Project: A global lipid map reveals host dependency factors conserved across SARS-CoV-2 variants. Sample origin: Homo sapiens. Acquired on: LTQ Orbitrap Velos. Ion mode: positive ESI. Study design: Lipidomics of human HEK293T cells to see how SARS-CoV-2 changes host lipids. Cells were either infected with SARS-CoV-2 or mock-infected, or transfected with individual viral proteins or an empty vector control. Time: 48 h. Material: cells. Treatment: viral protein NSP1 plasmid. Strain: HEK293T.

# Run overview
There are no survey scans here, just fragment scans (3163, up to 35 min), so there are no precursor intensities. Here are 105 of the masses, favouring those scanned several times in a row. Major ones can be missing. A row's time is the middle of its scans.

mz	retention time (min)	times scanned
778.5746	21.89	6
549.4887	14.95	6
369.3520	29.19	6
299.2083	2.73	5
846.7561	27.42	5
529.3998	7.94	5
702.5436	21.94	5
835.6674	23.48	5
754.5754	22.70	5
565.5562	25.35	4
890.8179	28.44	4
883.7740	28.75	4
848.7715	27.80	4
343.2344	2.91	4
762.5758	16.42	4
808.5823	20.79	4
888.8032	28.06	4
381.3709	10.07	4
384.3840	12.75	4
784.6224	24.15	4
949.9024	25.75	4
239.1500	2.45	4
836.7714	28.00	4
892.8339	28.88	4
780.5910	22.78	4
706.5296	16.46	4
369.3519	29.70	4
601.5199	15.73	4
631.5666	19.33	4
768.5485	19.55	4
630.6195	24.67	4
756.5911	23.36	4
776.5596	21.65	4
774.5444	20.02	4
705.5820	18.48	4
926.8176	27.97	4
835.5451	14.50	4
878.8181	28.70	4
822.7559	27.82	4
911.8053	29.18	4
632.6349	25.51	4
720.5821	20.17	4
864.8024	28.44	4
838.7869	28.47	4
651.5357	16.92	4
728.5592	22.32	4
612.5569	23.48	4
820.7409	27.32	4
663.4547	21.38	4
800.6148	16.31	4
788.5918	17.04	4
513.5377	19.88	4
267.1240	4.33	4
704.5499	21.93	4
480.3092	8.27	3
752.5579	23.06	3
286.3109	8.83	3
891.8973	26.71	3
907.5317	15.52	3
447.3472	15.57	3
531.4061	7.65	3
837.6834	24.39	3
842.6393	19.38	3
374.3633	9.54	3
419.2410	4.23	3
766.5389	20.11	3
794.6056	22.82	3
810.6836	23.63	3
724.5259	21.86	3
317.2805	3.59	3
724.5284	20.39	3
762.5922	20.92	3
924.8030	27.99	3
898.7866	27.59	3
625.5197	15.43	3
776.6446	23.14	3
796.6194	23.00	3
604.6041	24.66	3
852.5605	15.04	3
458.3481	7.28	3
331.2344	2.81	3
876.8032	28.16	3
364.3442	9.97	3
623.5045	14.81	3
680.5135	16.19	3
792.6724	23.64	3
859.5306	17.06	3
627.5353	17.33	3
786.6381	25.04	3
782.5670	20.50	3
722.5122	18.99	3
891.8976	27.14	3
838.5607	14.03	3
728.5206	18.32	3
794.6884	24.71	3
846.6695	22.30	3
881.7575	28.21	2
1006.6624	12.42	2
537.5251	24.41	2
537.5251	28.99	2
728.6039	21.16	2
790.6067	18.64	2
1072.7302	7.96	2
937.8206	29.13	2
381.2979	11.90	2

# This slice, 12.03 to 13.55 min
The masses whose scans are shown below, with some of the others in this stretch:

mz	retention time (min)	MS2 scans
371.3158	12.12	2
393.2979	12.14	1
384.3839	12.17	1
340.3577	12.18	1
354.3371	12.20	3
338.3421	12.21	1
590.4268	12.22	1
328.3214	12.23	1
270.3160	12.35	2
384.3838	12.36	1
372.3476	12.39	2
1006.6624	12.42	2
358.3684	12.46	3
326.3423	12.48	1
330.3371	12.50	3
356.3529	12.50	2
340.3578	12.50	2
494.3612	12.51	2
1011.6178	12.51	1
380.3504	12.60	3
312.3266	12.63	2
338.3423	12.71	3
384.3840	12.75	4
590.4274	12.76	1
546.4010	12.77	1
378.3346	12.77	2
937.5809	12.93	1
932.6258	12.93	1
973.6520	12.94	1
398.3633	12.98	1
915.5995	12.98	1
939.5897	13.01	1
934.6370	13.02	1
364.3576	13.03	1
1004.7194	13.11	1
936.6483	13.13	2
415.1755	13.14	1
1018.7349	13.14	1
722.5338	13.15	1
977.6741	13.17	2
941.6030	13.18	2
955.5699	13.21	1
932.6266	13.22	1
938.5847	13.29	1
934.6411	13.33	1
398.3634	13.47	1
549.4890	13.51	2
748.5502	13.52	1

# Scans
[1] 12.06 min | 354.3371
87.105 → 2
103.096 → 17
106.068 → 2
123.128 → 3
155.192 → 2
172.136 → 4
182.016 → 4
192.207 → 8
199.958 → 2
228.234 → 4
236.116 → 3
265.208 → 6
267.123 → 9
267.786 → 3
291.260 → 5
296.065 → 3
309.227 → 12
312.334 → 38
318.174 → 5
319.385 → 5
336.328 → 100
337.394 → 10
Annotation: The ion is C22H44NO2+.

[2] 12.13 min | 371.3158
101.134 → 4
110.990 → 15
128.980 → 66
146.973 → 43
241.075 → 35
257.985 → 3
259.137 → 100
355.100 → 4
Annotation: The ion is C22H43O4+. A better scan would help confirm this. Much of the strong signal is not assigned to this ion.

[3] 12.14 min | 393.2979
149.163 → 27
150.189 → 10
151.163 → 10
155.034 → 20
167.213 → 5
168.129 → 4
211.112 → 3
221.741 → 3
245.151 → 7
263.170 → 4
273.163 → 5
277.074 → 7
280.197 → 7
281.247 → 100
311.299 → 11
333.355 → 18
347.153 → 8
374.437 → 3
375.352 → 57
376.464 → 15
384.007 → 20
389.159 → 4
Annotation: The ion is C22H42NaO4+. Another ion of the same compound would help confirm this. Much of the strong signal is not assigned to this ion.

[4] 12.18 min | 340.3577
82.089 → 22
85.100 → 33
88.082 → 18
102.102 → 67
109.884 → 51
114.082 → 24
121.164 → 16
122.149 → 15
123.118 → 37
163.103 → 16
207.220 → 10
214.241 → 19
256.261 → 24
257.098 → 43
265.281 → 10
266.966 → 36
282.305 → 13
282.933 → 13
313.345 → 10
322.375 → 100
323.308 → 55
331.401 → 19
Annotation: Best ion formula, uncertain: C22H46NO+. A better scan would help confirm this. Much of the strong signal is not assigned to this ion.

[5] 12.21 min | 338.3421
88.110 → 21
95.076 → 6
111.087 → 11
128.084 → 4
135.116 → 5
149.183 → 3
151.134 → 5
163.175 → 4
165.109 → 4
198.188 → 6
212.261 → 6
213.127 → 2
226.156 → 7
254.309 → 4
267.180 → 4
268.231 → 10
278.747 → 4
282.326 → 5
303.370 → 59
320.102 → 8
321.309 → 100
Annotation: The ion is C22H44NO+. A better scan would help confirm this. Much of the strong signal is not assigned to this ion.

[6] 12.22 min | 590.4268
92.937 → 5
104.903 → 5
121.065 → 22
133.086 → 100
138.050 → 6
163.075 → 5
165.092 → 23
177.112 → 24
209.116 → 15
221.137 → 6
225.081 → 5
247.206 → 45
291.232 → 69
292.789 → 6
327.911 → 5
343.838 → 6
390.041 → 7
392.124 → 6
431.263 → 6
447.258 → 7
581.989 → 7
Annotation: [M+NH4]+ of C31H56O9; a weak lead is CCCCCCCCCc1ccc(OCCOCCOCCOCCOCCOCCOCCOCCO)cc1 or something close to it.
Ranked candidates for C31H56O9 [M+NH4]+:
- CCCCCCCCCc1ccc(OCCOCCOCCOCCOCCOCCOCCOCCO)cc1: 0.33
- CCC(C)CCC(CC)c1ccc(OCCOCCOCCOCCOCCOCCOCCOCCO)cc1: 0.04
- CCCCCCC(C)(C)c1ccc(OCCOCCOCCOCCOCCOCCOCCOCCO)cc1: 0.04
- CCCCC(CCCC)c1ccc(OCCOCCOCCOCCOCCOCCOCCOCCO)cc1: 0.03
- something else: 0.56
Annotated peaks:
- 121.065: C8H9O+
- 163.075: C10H11O2+
- 165.092: C10H13O2+
- 247.206: C17H27O+
- 291.232: C19H31O2+
- 431.263: C22H39O8+
- 447.258: C22H39O9+

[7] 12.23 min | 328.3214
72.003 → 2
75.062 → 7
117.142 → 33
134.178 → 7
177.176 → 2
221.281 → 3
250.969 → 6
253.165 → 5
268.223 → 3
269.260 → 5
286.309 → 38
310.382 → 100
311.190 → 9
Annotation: The ion is C20H42NO2+. Much of the strong signal is not assigned to this ion.

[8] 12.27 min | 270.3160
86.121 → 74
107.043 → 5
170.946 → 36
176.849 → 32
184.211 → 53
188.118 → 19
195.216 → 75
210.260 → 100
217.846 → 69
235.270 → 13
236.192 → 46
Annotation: Best ion formula, uncertain: C18H40N+. Much of the strong signal is not assigned to this ion.

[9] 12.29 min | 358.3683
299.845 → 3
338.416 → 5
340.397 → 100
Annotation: Best ion formula, uncertain: C22H48NO2+. Much of the strong signal is not assigned to this ion.

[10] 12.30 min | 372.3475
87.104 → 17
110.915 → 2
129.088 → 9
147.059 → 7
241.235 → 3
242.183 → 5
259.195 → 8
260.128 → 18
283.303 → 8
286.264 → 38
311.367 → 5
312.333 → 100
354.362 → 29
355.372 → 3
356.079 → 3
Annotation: Best ion formula, uncertain: C22H46NO3+. Much of the strong signal is not assigned to this ion.

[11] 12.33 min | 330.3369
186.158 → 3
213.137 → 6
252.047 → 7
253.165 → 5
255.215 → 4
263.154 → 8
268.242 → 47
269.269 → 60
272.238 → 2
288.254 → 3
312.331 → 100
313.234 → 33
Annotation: Best ion formula, uncertain: C20H44NO2+.

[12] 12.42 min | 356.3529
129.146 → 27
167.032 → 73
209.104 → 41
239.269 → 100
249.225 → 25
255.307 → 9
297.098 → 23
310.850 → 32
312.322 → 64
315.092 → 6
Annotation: Best ion formula, uncertain: C22H46NO2+.

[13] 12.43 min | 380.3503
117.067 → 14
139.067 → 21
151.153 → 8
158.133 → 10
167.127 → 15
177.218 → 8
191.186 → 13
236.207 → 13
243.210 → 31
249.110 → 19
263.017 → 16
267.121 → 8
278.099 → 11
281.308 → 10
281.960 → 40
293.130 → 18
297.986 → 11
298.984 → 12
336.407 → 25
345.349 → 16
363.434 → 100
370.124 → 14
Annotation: The ion is C22H47NNaO2+. Another ion of the same compound would help confirm this. Much of the strong signal is not assigned to this ion.

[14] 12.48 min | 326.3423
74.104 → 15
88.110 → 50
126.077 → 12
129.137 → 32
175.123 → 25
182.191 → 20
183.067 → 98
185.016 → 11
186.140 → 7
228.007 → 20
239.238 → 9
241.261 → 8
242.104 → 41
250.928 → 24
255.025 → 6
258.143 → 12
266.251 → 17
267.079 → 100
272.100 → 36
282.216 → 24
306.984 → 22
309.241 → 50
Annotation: Best ion formula, uncertain: C21H44NO+. A better scan would help confirm this. Much of the strong signal is not assigned to this ion.

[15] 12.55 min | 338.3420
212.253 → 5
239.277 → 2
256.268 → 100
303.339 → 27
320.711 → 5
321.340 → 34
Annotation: Best ion formula, uncertain: C22H44NO+. A better scan would help confirm this. Much of the strong signal is not assigned to this ion.

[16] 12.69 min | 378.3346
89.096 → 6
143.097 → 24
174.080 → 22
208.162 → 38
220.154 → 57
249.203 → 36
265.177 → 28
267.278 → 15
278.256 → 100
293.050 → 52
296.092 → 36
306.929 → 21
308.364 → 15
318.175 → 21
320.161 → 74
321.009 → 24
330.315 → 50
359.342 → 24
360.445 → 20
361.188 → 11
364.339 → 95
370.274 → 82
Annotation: Best ion formula, uncertain: C22H45NNaO2+. Another ion of the same compound would help confirm this. Much of the strong signal is not assigned to this ion.

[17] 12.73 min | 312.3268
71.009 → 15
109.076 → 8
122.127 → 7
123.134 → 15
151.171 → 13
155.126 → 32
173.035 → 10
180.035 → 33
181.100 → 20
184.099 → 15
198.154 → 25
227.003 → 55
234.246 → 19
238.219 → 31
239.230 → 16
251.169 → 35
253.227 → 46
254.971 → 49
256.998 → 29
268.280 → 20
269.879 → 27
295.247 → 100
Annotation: The ion is C20H42NO+. A better scan would help confirm this. Much of the strong signal is not assigned to this ion.

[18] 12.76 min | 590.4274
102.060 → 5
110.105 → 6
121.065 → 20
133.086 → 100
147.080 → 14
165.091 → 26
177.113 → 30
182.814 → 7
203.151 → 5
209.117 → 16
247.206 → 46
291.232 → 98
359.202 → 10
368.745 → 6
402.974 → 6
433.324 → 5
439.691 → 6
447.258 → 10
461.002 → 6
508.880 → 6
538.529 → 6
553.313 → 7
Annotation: [M+NH4]+ of C31H56O9; a weak lead is CCCCCCCCCc1ccc(OCCOCCOCCOCCOCCOCCOCCOCCO)cc1 or something close to it.
Ranked candidates for C31H56O9 [M+NH4]+:
- CCCCCCCCCc1ccc(OCCOCCOCCOCCOCCOCCOCCOCCO)cc1: 0.33
- CCC(C)CCC(CC)c1ccc(OCCOCCOCCOCCOCCOCCOCCOCCO)cc1: 0.04
- CCCCCCC(C)(C)c1ccc(OCCOCCOCCOCCOCCOCCOCCOCCO)cc1: 0.04
- CCCCC(CCCC)c1ccc(OCCOCCOCCOCCOCCOCCOCCOCCO)cc1: 0.03
- something else: 0.56
Annotated peaks:
- 121.065: C8H9O+
- 147.080: C10H11O+
- 165.091: C10H13O2+
- 209.117: C12H17O3+
- 247.206: C17H27O+
- 291.232: C19H31O2+

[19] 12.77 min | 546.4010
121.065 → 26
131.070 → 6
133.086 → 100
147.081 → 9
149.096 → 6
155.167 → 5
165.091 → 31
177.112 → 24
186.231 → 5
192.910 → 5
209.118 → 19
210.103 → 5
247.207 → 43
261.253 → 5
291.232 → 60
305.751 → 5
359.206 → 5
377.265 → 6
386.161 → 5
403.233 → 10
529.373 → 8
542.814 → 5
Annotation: [M+NH4]+ of C29H52O8; a weak lead is CCCCCCCCCc1ccc(OCCOCCOCCOCCOCCOCCOCCO)cc1 or something close to it.
Ranked candidates for C29H52O8 [M+NH4]+:
- CCCCCCCCCc1ccc(OCCOCCOCCOCCOCCOCCOCCO)cc1: 0.21
- CCCCCCC(C)(C)c1ccc(OCCOCCOCCOCCOCCOCCOCCO)cc1: 0.17
- something else: 0.62
Annotated peaks:
- 121.065: C8H9O+
- 131.070: C6H11O3+
- 147.081: C10H11O+
- 149.096: C10H13O+
- 165.091: C10H13O2+
- 209.118: C12H17O3+
- 247.207: C17H27O+
- 291.232: C19H31O2+
- 359.206: C18H31O7+
- 403.233: C20H35O8+
- 529.373: C29H53O8+ loss of NH3

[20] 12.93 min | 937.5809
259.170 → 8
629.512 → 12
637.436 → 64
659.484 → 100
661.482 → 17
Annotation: Best ion formula, uncertain: C51H86O13P+.

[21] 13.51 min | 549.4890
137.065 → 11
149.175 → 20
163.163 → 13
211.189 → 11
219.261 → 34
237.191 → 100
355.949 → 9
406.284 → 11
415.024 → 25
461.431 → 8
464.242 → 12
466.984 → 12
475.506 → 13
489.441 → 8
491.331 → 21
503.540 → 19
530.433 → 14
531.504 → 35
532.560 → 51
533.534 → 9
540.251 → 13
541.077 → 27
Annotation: The ion is C35H65O4+. A better scan would help confirm this. Much of the strong signal is not assigned to this ion.

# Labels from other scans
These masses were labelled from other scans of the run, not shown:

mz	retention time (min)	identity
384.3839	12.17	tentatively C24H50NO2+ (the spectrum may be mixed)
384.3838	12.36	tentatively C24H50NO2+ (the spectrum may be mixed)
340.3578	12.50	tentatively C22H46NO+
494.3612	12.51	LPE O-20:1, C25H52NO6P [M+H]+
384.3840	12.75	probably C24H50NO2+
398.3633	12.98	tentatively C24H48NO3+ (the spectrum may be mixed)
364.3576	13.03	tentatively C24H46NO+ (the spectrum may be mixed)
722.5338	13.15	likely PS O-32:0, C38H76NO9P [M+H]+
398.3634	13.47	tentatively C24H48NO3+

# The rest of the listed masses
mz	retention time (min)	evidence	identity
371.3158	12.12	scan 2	probably C22H43O4+ (the spectrum may be mixed)
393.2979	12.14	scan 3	probably C22H42NaO4+ (the spectrum may be mixed)
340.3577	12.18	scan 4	tentatively C22H46NO+ (the spectrum may be mixed)
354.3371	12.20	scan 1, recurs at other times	probably C22H44NO2+ (perhaps background, or a peak's tail)
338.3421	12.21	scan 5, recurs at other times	probably C22H44NO+ (the spectrum may be mixed) (perhaps background, or a peak's tail)
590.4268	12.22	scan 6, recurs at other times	tentatively CCCCCCCCCc1ccc(OCCOCCOCCOCCOCCOCCOCCOCCO)cc1 or an isomer, C31H56O9 [M+NH4]+, usually a lab contaminant (perhaps background, or a peak's tail)
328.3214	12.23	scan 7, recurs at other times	probably C20H42NO2+ (the spectrum may be mixed) (perhaps background, or a peak's tail)
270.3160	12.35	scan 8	tentatively C18H40N+ (the spectrum may be mixed)
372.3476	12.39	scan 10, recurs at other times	tentatively C22H46NO3+ (the spectrum may be mixed) (perhaps background, or a peak's tail)
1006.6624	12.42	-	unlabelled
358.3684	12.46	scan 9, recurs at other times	tentatively C22H48NO2+ (the spectrum may be mixed) (perhaps background, or a peak's tail)
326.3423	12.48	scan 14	tentatively C21H44NO+ (the spectrum may be mixed)
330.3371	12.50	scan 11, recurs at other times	tentatively C20H44NO2+ (perhaps background, or a peak's tail)
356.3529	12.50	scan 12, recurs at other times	tentatively C22H46NO2+ (perhaps background, or a peak's tail)
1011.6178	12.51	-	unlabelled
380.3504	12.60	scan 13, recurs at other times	probably C22H47NNaO2+ (the spectrum may be mixed) (perhaps background, or a peak's tail)
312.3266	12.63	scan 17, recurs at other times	probably C20H42NO+ (the spectrum may be mixed) (perhaps background, or a peak's tail)
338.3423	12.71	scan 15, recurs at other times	tentatively C22H44NO+ (the spectrum may be mixed) (perhaps background, or a peak's tail)
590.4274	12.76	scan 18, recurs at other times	tentatively CCCCCCCCCc1ccc(OCCOCCOCCOCCOCCOCCOCCOCCO)cc1 or an isomer, C31H56O9 [M+NH4]+, usually a lab contaminant (perhaps background, or a peak's tail)
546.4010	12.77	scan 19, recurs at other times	tentatively CCCCCCCCCc1ccc(OCCOCCOCCOCCOCCOCCOCCO)cc1 or an isomer, C29H52O8 [M+NH4]+, usually a lab contaminant (perhaps background, or a peak's tail)
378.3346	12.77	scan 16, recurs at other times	tentatively C22H45NNaO2+ (the spectrum may be mixed) (perhaps background, or a peak's tail)
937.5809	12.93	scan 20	tentatively C51H86O13P+
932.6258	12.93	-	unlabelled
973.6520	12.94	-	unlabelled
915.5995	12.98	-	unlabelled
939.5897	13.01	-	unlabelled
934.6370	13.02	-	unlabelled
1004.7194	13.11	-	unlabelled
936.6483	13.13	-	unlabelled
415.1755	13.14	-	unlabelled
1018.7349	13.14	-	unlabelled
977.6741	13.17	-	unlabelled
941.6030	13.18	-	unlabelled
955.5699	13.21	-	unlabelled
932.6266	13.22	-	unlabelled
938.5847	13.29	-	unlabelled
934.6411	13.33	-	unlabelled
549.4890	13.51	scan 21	probably C35H65O4+ (the spectrum may be mixed)
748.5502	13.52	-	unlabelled